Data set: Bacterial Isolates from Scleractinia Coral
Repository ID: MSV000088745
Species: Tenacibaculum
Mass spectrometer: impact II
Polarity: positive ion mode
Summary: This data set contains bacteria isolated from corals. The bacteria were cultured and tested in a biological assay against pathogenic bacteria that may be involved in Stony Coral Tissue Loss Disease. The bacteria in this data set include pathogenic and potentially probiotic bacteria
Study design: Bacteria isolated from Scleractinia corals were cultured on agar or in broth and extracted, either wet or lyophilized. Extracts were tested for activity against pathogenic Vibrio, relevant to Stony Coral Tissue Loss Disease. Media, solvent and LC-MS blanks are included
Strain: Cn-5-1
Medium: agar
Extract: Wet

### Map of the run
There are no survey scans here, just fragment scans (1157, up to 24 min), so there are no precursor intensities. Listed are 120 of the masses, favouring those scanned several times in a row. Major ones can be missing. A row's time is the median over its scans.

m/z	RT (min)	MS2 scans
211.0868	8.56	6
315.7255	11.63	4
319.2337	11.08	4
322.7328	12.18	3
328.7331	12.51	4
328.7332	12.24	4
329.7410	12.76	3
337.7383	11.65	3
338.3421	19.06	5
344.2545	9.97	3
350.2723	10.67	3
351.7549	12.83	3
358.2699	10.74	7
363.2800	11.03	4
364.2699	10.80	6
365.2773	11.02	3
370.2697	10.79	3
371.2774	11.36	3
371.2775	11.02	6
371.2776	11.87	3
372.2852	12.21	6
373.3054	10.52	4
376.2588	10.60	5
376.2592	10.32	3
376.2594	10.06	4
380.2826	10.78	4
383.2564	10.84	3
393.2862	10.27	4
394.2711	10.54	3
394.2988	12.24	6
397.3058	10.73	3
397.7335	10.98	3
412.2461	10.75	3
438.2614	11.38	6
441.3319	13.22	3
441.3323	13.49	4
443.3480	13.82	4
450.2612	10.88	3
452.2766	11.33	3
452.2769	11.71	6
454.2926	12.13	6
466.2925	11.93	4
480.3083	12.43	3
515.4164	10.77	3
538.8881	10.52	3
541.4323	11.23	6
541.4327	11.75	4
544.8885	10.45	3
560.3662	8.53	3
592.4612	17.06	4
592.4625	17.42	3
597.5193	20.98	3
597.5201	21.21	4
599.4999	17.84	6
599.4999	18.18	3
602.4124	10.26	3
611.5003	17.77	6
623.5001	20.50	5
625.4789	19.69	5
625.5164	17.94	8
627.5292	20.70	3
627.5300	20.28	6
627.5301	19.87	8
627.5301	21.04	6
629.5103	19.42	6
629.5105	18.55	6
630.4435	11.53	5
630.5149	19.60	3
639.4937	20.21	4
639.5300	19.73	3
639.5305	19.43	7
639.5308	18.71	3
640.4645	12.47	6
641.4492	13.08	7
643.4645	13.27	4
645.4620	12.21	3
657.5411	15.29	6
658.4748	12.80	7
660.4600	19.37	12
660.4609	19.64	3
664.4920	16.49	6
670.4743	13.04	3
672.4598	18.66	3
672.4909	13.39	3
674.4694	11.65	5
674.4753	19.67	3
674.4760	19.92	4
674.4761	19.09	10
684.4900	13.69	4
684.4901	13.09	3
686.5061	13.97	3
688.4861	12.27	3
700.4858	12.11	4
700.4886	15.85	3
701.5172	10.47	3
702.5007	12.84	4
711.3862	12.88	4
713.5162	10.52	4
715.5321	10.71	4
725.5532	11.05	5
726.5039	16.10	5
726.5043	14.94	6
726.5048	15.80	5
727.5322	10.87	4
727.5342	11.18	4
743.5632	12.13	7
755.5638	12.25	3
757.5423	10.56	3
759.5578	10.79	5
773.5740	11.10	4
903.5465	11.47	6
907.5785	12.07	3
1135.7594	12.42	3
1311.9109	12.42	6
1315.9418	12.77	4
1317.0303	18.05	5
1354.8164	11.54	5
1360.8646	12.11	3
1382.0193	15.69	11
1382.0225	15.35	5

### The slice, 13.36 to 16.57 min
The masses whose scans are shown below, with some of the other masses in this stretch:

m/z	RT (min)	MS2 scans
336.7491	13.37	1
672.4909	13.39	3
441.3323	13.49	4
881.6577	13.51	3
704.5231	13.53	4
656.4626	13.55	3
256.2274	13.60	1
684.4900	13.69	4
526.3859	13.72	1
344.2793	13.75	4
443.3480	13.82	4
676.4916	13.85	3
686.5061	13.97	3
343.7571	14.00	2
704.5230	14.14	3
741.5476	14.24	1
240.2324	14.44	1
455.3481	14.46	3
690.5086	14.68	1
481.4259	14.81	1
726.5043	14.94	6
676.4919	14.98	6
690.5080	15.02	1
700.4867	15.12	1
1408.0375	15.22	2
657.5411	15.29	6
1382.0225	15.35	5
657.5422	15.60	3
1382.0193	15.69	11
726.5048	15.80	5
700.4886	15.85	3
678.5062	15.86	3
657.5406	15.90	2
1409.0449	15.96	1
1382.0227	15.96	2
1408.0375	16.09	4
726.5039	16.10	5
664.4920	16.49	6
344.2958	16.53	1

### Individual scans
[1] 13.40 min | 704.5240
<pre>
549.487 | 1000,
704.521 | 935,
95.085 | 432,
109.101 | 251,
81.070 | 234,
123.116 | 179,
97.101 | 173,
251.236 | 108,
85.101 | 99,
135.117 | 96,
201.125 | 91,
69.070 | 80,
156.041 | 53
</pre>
Ion formula C38H75NO8P+; adduct and structure open.
Peak formulas, by exact mass: 704.521: precursor; 549.487: C35H65O4+; 251.236: C17H31O+; 156.041: C3H11NO4P+; 135.117: C10H15+; 123.116: C9H15+; 109.101: C8H13+; 97.101: C7H13+; 95.085: C7H11+; 85.101: C6H13+; 81.070: C6H9+; 69.070: C5H9+

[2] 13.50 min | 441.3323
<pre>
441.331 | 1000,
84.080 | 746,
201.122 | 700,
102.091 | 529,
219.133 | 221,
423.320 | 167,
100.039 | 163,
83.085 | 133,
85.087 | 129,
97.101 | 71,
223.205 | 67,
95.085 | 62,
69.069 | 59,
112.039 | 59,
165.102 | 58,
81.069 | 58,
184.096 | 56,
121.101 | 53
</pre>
Level 4: C24H45N2O5+.
Peak formulas, by exact mass: 441.331: precursor; 423.320: C24H43N2O4+ (loss of H2O); 223.205: C15H27O+; 219.133: C9H19N2O4+; 184.096: C9H14NO3+; 121.101: C9H13+; 112.039: C5H6NO2+; 102.091: C5H12NO+; 100.039: C4H6NO2+; 97.101: C7H13+; 95.085: C7H11+; 84.080: C5H10N+; 83.085: C6H11+; 81.069: C6H9+; 69.069: C5H9+

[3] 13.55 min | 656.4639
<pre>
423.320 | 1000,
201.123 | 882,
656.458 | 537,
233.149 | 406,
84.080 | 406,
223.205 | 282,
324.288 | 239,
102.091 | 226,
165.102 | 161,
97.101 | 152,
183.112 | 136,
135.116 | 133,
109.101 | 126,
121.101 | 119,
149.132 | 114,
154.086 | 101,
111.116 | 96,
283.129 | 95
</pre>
C33H62N5O8+; most likely C33H61N5O8 as [M+H]+. No structure assigned.
Structure candidates for C33H61N5O8 [M+H]+, most likely first: CC(C)CCCCCCCCCC=CC(=O)N(O)CCCCCNC(=O)CCC(=O)N(O)CCCCCNC(=O)CCC(=O)NO 0.44; something else 0.56
Peak formulas, by exact mass: 656.458: precursor; 324.288: C20H38NO2+; 283.129: C13H19N2O5+; 233.149: C10H21N2O4+; 223.205: C15H27O+; 183.112: C9H15N2O2+; 154.086: C8H12NO2+; 149.132: C11H17+; 135.116: C10H15+; 121.101: C9H13+; 111.116: C8H15+; 109.101: C8H13+; 102.091: C5H12NO+; 97.101: C7H13+; 84.080: C5H10N+

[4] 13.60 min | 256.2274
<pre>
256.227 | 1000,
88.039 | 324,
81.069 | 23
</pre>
Ion formula C15H30NO2+; adduct and structure open.
Peak formulas, by exact mass: 256.227: precursor; 88.039: C3H6NO2+; 81.069: C6H9+

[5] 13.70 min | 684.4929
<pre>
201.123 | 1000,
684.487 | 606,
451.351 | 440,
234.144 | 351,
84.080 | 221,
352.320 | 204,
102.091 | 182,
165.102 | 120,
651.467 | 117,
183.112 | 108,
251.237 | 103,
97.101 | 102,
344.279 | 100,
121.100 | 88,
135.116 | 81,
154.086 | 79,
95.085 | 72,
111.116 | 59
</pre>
C35H66N5O8+; most likely C35H65N5O8 as [M+H]+. No structure assigned.
Peak formulas, by exact mass: 684.487: precursor; 352.320: C22H42NO2+; 251.237: C17H31O+; 234.144: C9H20N3O4+; 183.112: C9H15N2O2+; 154.086: C8H12NO2+; 135.116: C10H15+; 121.100: C9H13+; 111.116: C8H15+; 102.091: C5H12NO+; 97.101: C7H13+; 95.085: C7H11+; 84.080: C5H10N+

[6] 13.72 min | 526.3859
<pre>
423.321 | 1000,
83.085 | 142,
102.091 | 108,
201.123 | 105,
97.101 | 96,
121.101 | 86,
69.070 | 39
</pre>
Ranked ion formulas (unconfirmed): C28H52N3O6+, score 0.17. Low-mass fragments fit 121.101 C9H13+, 97.101 C7H13+, 83.085 C6H11+.

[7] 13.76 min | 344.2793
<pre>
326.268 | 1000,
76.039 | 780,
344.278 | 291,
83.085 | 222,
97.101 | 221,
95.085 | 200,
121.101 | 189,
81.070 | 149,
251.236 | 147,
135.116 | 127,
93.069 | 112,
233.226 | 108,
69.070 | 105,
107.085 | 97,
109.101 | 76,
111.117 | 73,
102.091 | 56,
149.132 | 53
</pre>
Ion formula C19H38NO4+; adduct and structure open. Likely class: Carboxylic acids and derivatives.
Peak formulas, by exact mass: 344.278: precursor; 326.268: C19H36NO3+ (loss of H2O); 251.236: C17H31O+ (loss of C2H7NO3); 233.226: C17H29+; 149.132: C11H17+; 135.116: C10H15+; 121.101: C9H13+; 111.117: C8H15+; 109.101: C8H13+; 107.085: C8H11+; 102.091: C5H12NO+; 97.101: C7H13+; 95.085: C7H11+; 93.069: C7H9+; 83.085: C6H11+; 81.070: C6H9+; 76.039: C2H6NO2+; 69.070: C5H9+

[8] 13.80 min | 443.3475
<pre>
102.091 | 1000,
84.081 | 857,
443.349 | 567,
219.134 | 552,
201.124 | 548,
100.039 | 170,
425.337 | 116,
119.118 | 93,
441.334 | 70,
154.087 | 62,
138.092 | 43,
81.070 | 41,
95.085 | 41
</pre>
C24H47N2O5+; most likely C24H46N2O5 as [M+H]+. No structure assigned.
Peak formulas, by exact mass: 443.349: precursor; 425.337: C24H45N2O4+ (loss of H2O); 219.134: C9H19N2O4+; 154.087: C8H12NO2+; 138.092: C8H12NO+; 119.118: C5H15N2O+; 102.091: C5H12NO+; 100.039: C4H6NO2+; 95.085: C7H11+; 84.081: C5H10N+; 81.070: C6H9+

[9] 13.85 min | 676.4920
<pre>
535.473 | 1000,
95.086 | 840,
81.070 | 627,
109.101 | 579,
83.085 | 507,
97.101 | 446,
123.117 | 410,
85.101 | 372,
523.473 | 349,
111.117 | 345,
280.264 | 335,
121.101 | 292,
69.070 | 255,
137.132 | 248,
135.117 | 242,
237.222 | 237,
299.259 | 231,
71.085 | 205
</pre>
PE 31:1, C36H70NO8P, [M+H]+; phosphatidylethanolamine by its class-specific fragments.
Peak formulas, by exact mass: 535.473: C34H63O4+; 523.473: C33H63O4+; 299.259: C18H35O3+; 280.264: C18H34NO+; 237.222: C16H29O+; 137.132: C10H17+; 135.117: C10H15+; 123.117: C9H15+; 121.101: C9H13+; 111.117: C8H15+; 109.101: C8H13+; 97.101: C7H13+; 95.086: C7H11+; 85.101: C6H13+; 83.085: C6H11+; 81.070: C6H9+; 71.085: C5H11+; 69.070: C5H9+

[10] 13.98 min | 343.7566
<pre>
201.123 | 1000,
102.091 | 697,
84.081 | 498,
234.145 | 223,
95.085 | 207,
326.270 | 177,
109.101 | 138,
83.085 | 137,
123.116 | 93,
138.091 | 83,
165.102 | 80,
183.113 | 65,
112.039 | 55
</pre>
Low-mass fragments fit 123.116 C9H15+, 112.039 C5H6NO2+, 109.101 C8H13+, 95.085 C7H11+, 84.081 C5H10N+, 83.085 C6H11+.

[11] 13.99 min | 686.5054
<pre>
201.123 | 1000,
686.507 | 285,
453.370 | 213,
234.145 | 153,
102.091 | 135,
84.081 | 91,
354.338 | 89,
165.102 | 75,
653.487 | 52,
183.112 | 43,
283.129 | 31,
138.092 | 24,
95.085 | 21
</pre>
C35H68N5O8+; most likely C35H67N5O8 as [M+H]+. No structure assigned. Likely class: Fatty Acyls.
Structure candidates for C35H67N5O8 [M+H]+, most likely first: CCCCCCCCCCCCCCCCC(=O)N(O)CCCCCNC(=O)CCC(=O)N(O)CCCCCNC(=O)CCC(=O)NO (in silico) 0.09; CC(C)CCCCCCCCCCCCCC(=O)N(O)CCCCCNC(=O)CCC(=O)N(O)CCCCCNC(=O)CCC(=O)NO (in silico) 0.05; something else 0.86
Peak formulas, by exact mass: 686.507: precursor; 453.370: C26H49N2O4+; 354.338: C22H44NO2+; 234.145: C9H20N3O4+; 183.112: C9H15N2O2+; 102.091: C5H12NO+; 84.081: C5H10N+

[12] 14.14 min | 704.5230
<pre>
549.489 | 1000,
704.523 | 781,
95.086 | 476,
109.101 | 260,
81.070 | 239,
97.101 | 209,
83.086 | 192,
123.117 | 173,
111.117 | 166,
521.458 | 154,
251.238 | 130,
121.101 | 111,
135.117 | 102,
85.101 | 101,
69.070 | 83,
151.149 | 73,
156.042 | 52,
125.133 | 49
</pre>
Ion formula C38H75NO8P+; adduct and structure open. Likely class: Glycerophospholipids.
Peak formulas, by exact mass: 704.523: precursor; 549.489: C35H65O4+; 521.458: C33H61O4+; 251.238: C17H31O+; 156.042: C3H11NO4P+; 151.149: C11H19+; 135.117: C10H15+; 125.133: C9H17+; 123.117: C9H15+; 121.101: C9H13+; 111.117: C8H15+; 109.101: C8H13+; 97.101: C7H13+; 95.086: C7H11+; 85.101: C6H13+; 83.086: C6H11+; 81.070: C6H9+; 69.070: C5H9+

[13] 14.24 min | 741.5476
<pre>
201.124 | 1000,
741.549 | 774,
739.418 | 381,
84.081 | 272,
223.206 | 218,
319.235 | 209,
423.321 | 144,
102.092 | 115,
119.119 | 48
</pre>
Low-mass fragments fit 102.092 C5H12NO+, 84.081 C5H10N+.

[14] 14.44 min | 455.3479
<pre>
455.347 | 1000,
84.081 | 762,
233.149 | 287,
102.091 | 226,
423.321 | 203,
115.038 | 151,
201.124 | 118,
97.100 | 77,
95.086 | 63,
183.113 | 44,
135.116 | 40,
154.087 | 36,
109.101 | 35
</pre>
C25H47N2O5+; most likely C25H46N2O5 as [M+H]+. No structure assigned.
Peak formulas, by exact mass: 455.347: precursor; 423.321: C24H43N2O4+ (loss of CH4O); 233.149: C10H21N2O4+; 183.113: C9H15N2O2+; 154.087: C8H12NO2+; 135.116: C10H15+; 115.038: C5H7O3+; 109.101: C8H13+; 102.091: C5H12NO+; 97.100: C7H13+; 95.086: C7H11+; 84.081: C5H10N+

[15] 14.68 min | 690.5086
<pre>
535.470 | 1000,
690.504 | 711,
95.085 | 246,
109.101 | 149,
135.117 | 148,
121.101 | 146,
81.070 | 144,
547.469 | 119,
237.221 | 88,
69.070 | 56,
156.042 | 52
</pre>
Ion formula C37H73NO8P+; adduct and structure open. Likely class: Glycerophospholipids.
Peak formulas, by exact mass: 690.504: precursor; 547.469: C35H63O4+; 535.470: C34H63O4+; 237.221: C16H29O+; 156.042: C3H11NO4P+; 135.117: C10H15+; 121.101: C9H13+; 109.101: C8H13+; 95.085: C7H11+; 81.070: C6H9+; 69.070: C5H9+

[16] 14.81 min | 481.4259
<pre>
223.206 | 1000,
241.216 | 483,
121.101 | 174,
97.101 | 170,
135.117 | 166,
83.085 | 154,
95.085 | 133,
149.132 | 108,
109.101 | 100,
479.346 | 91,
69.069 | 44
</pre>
Ion formula C30H57O4+; adduct and structure open.
Peak formulas, by exact mass: 241.216: C15H29O2+; 223.206: C15H27O+; 149.132: C11H17+; 135.117: C10H15+; 121.101: C9H13+; 109.101: C8H13+; 97.101: C7H13+; 95.085: C7H11+; 83.085: C6H11+; 69.069: C5H9+

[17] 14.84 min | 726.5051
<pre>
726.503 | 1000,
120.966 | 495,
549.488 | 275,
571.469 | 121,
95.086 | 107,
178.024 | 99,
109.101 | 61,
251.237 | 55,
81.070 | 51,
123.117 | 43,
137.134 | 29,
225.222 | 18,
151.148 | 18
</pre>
Best ion formula, uncertain: C38H74NNaO8P+.
Structure candidates for C38H74NO8P [M+Na]+, most likely first: CCCCCCC=CCCCCCCCC(=O)OCC(COP(=O)(O)OCCNC)OC(=O)CCCCCCCCCCCCCCC 0.05; CCCCCCCCC=CCCCCCCCC(=O)OCC(COP(=O)(O)OCCNC)OC(=O)CCCCCCCCCCCCC 0.04; CCCCCCC=CCCCCCCCCCC(=O)OC(COC(=O)CCCCCCCCCCCCC)COP(=O)(O)OCCNC 0.03; CCCCCCCC=CCCCCCCCC(=O)OCC(COP(=O)(O)OCCNC)OC(=O)CCCCCCCCCCCCCC (in silico) 0.03; something else 0.85
Peak formulas, by exact mass: 726.503: precursor; 251.237: C17H31O+; 178.024: C3H10NNaO4P+; 123.117: C9H15+; 109.101: C8H13+; 95.086: C7H11+; 81.070: C6H9+

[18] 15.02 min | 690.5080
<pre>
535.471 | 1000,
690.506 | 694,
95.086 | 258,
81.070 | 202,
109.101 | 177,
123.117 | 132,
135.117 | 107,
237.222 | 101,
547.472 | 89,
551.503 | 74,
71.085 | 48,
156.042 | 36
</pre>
Ion formula C37H73NO8P+; adduct and structure open. Likely class: Glycerophospholipids.
Peak formulas, by exact mass: 690.506: precursor; 551.503: C35H67O4+; 547.472: C35H63O4+; 535.471: C34H63O4+; 237.222: C16H29O+; 135.117: C10H15+; 123.117: C9H15+; 109.101: C8H13+; 95.086: C7H11+; 81.070: C6H9+; 71.085: C5H11+

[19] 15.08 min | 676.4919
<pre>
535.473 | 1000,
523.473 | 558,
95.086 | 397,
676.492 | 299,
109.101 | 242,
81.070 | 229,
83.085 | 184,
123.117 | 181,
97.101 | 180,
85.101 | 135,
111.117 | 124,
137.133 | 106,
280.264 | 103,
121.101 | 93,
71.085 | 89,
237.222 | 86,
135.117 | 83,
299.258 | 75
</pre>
Lipid: PE 31:1 (C36H70NO8P, [M+H]+).
Peak formulas, by exact mass: 676.492: precursor; 535.473: C34H63O4+; 523.473: C33H63O4+; 299.258: C18H35O3+; 280.264: C18H34NO+; 237.222: C16H29O+; 137.133: C10H17+; 135.117: C10H15+; 123.117: C9H15+; 121.101: C9H13+; 111.117: C8H15+; 109.101: C8H13+; 97.101: C7H13+; 95.086: C7H11+; 85.101: C6H13+; 83.085: C6H11+; 81.070: C6H9+; 71.085: C5H11+

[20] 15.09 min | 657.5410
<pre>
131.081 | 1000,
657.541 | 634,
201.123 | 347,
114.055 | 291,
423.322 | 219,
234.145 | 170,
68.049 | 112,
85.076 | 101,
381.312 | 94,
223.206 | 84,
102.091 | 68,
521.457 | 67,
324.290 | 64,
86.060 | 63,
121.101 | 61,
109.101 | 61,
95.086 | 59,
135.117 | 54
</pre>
Ranked ion formulas (unconfirmed): C37H73N2O7+, score 0.29. Low-mass fragments fit 135.117 C10H15+, 131.081 C5H11N2O2+, 121.101 C9H13+, 114.055 C5H8NO2+, 109.101 C8H13+, 95.086 C7H11+, 86.060 C4H8NO+, 85.076 C4H9N2+, 68.049 C4H6N+.

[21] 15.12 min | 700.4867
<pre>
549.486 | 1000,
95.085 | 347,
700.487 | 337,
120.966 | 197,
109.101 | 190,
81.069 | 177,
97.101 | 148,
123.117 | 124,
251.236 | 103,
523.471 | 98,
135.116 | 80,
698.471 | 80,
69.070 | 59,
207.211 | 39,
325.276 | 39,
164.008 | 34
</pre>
Tentatively the lipid PE 31:0 (C36H72NO8P, [M+Na]+). This ion alone may not settle the call.
Peak formulas, by exact mass: 700.487: precursor; 251.236: C17H31O+; 135.116: C10H15+; 123.117: C9H15+; 109.101: C8H13+; 97.101: C7H13+; 95.085: C7H11+; 81.069: C6H9+; 69.070: C5H9+

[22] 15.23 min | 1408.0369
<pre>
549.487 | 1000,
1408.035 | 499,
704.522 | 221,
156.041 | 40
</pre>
Best ion formula, uncertain: C76H149N2O16P2+. This ion alone may not settle the call. Some main peaks are unassigned, so the spectrum may be mixed.

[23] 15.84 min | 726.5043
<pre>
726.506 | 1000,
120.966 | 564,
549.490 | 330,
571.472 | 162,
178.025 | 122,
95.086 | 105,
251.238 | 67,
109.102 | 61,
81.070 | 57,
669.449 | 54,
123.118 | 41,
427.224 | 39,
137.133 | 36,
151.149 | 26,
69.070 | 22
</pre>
Best ion formula, uncertain: C38H74NNaO8P+. Likely class: Glycerophospholipids.
Structure candidates for C38H74NO8P [M+Na]+, most likely first: CCCCCCC=CCCCCCCCC(=O)OCC(COP(=O)(O)OCCNC)OC(=O)CCCCCCCCCCCCCCC 0.05; CCCCCCCCC=CCCCCCCCC(=O)OCC(COP(=O)(O)OCCNC)OC(=O)CCCCCCCCCCCCC 0.04; CCCCCCC=CCCCCCCCCCC(=O)OC(COC(=O)CCCCCCCCCCCCC)COP(=O)(O)OCCNC 0.03; CCCCCCCC=CCCCCCCCC(=O)OCC(COP(=O)(O)OCCNC)OC(=O)CCCCCCCCCCCCCC (in silico) 0.03; something else 0.85
Peak formulas, by exact mass: 726.506: precursor; 549.490: C35H65O4+; 427.224: C20H37NaO6P+; 251.238: C17H31O+; 178.025: C3H10NNaO4P+; 151.149: C11H19+; 137.133: C10H17+; 123.118: C9H15+; 95.086: C7H11+; 81.070: C6H9+

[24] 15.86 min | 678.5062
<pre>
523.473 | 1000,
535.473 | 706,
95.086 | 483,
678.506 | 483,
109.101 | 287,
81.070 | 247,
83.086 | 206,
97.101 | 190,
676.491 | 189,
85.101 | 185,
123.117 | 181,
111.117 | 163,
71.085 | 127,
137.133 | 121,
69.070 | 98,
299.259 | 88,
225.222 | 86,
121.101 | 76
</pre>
Ion formula C36H73NO8P+; adduct and structure open. Likely class: Glycerophospholipids.
Peak formulas, by exact mass: 678.506: precursor; 535.473: C34H63O4+; 523.473: C33H63O4+; 299.259: C18H35O3+; 225.222: C15H29O+; 137.133: C10H17+; 123.117: C9H15+; 121.101: C9H13+; 111.117: C8H15+; 109.101: C8H13+; 97.101: C7H13+; 95.086: C7H11+; 85.101: C6H13+; 83.086: C6H11+; 81.070: C6H9+; 71.085: C5H11+; 69.070: C5H9+

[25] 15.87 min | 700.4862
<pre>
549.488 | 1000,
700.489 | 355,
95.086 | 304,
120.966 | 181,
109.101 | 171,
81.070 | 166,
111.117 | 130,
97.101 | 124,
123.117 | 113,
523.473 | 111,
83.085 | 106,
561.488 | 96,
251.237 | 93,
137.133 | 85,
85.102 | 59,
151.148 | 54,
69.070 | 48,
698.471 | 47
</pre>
Tentatively the lipid PE 31:0 (C36H72NO8P, [M+Na]+). This ion alone may not settle the call.
Peak formulas, by exact mass: 700.489: precursor; 523.473: C33H63O4+; 251.237: C17H31O+; 151.148: C11H19+; 137.133: C10H17+; 123.117: C9H15+; 111.117: C8H15+; 109.101: C8H13+; 97.101: C7H13+; 95.086: C7H11+; 85.102: C6H13+; 83.085: C6H11+; 81.070: C6H9+; 69.070: C5H9+

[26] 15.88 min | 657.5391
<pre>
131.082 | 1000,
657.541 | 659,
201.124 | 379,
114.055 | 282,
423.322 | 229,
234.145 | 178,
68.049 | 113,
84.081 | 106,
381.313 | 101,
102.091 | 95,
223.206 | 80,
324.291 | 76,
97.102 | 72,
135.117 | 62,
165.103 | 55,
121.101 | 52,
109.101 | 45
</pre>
Low-mass fragments fit 135.117 C10H15+, 121.101 C9H13+, 114.055 C5H8NO2+, 97.102 C7H13+, 84.081 C5H10N+, 68.049 C4H6N+.

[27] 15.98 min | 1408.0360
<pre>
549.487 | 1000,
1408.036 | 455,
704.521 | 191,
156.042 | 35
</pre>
Best ion formula, uncertain: C76H149N2O16P2+. This ion alone may not settle the call. Some main peaks are unassigned, so the spectrum may be mixed.

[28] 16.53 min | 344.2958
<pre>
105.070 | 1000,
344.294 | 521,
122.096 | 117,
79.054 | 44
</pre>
C23H38NO+; most likely C23H37NO as [M+H]+. No structure assigned.
Peak formulas, by exact mass: 344.294: precursor; 122.096: C8H12N+; 105.070: C8H9+; 79.054: C6H7+

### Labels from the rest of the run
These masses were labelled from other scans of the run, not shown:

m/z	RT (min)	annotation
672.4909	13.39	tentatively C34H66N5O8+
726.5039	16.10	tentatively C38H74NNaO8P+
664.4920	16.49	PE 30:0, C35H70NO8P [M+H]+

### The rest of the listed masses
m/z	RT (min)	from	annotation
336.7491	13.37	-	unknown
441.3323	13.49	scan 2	C24H45N2O5+
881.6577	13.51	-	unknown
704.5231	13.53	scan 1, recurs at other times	C38H75NO8P+ (perhaps background, or a peak's tail)
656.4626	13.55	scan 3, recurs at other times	probably C33H61N5O8 [M+H]+ (perhaps background, or a peak's tail)
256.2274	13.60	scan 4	C15H30NO2+
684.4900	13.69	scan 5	probably C35H65N5O8 [M+H]+
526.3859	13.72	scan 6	unknown
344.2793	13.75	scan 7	C19H38NO4+
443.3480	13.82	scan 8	probably C24H46N2O5 [M+H]+
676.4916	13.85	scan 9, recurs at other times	PE 31:1, C36H70NO8P [M+H]+ (perhaps background, or a peak's tail)
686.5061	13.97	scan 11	probably C35H67N5O8 [M+H]+
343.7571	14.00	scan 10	unknown
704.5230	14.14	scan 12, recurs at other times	C38H75NO8P+ (perhaps background, or a peak's tail)
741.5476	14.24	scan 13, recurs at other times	unknown (perhaps background, or a peak's tail)
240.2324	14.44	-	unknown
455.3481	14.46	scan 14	probably C25H46N2O5 [M+H]+
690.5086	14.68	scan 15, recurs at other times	C37H73NO8P+ (perhaps background, or a peak's tail)
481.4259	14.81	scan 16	C30H57O4+
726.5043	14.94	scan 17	tentatively C38H74NNaO8P+
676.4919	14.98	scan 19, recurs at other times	PE 31:1, C36H70NO8P [M+H]+ (perhaps background, or a peak's tail)
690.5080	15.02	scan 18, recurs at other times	C37H73NO8P+ (perhaps background, or a peak's tail)
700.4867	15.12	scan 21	tentatively PE 31:0, C36H72NO8P [M+Na]+
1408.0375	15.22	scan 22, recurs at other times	tentatively C76H149N2O16P2+ (the spectrum may be mixed) (perhaps background, or a peak's tail)
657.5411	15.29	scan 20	unknown
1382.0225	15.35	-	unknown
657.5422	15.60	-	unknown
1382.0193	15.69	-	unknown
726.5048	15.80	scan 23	tentatively C38H74NNaO8P+
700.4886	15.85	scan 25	tentatively PE 31:0, C36H72NO8P [M+Na]+
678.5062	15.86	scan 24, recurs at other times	C36H73NO8P+ (perhaps background, or a peak's tail)
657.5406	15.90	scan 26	unknown
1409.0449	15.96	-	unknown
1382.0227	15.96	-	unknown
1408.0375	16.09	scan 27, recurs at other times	tentatively C76H149N2O16P2+ (the spectrum may be mixed) (perhaps background, or a peak's tail)
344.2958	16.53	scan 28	probably C23H37NO [M+H]+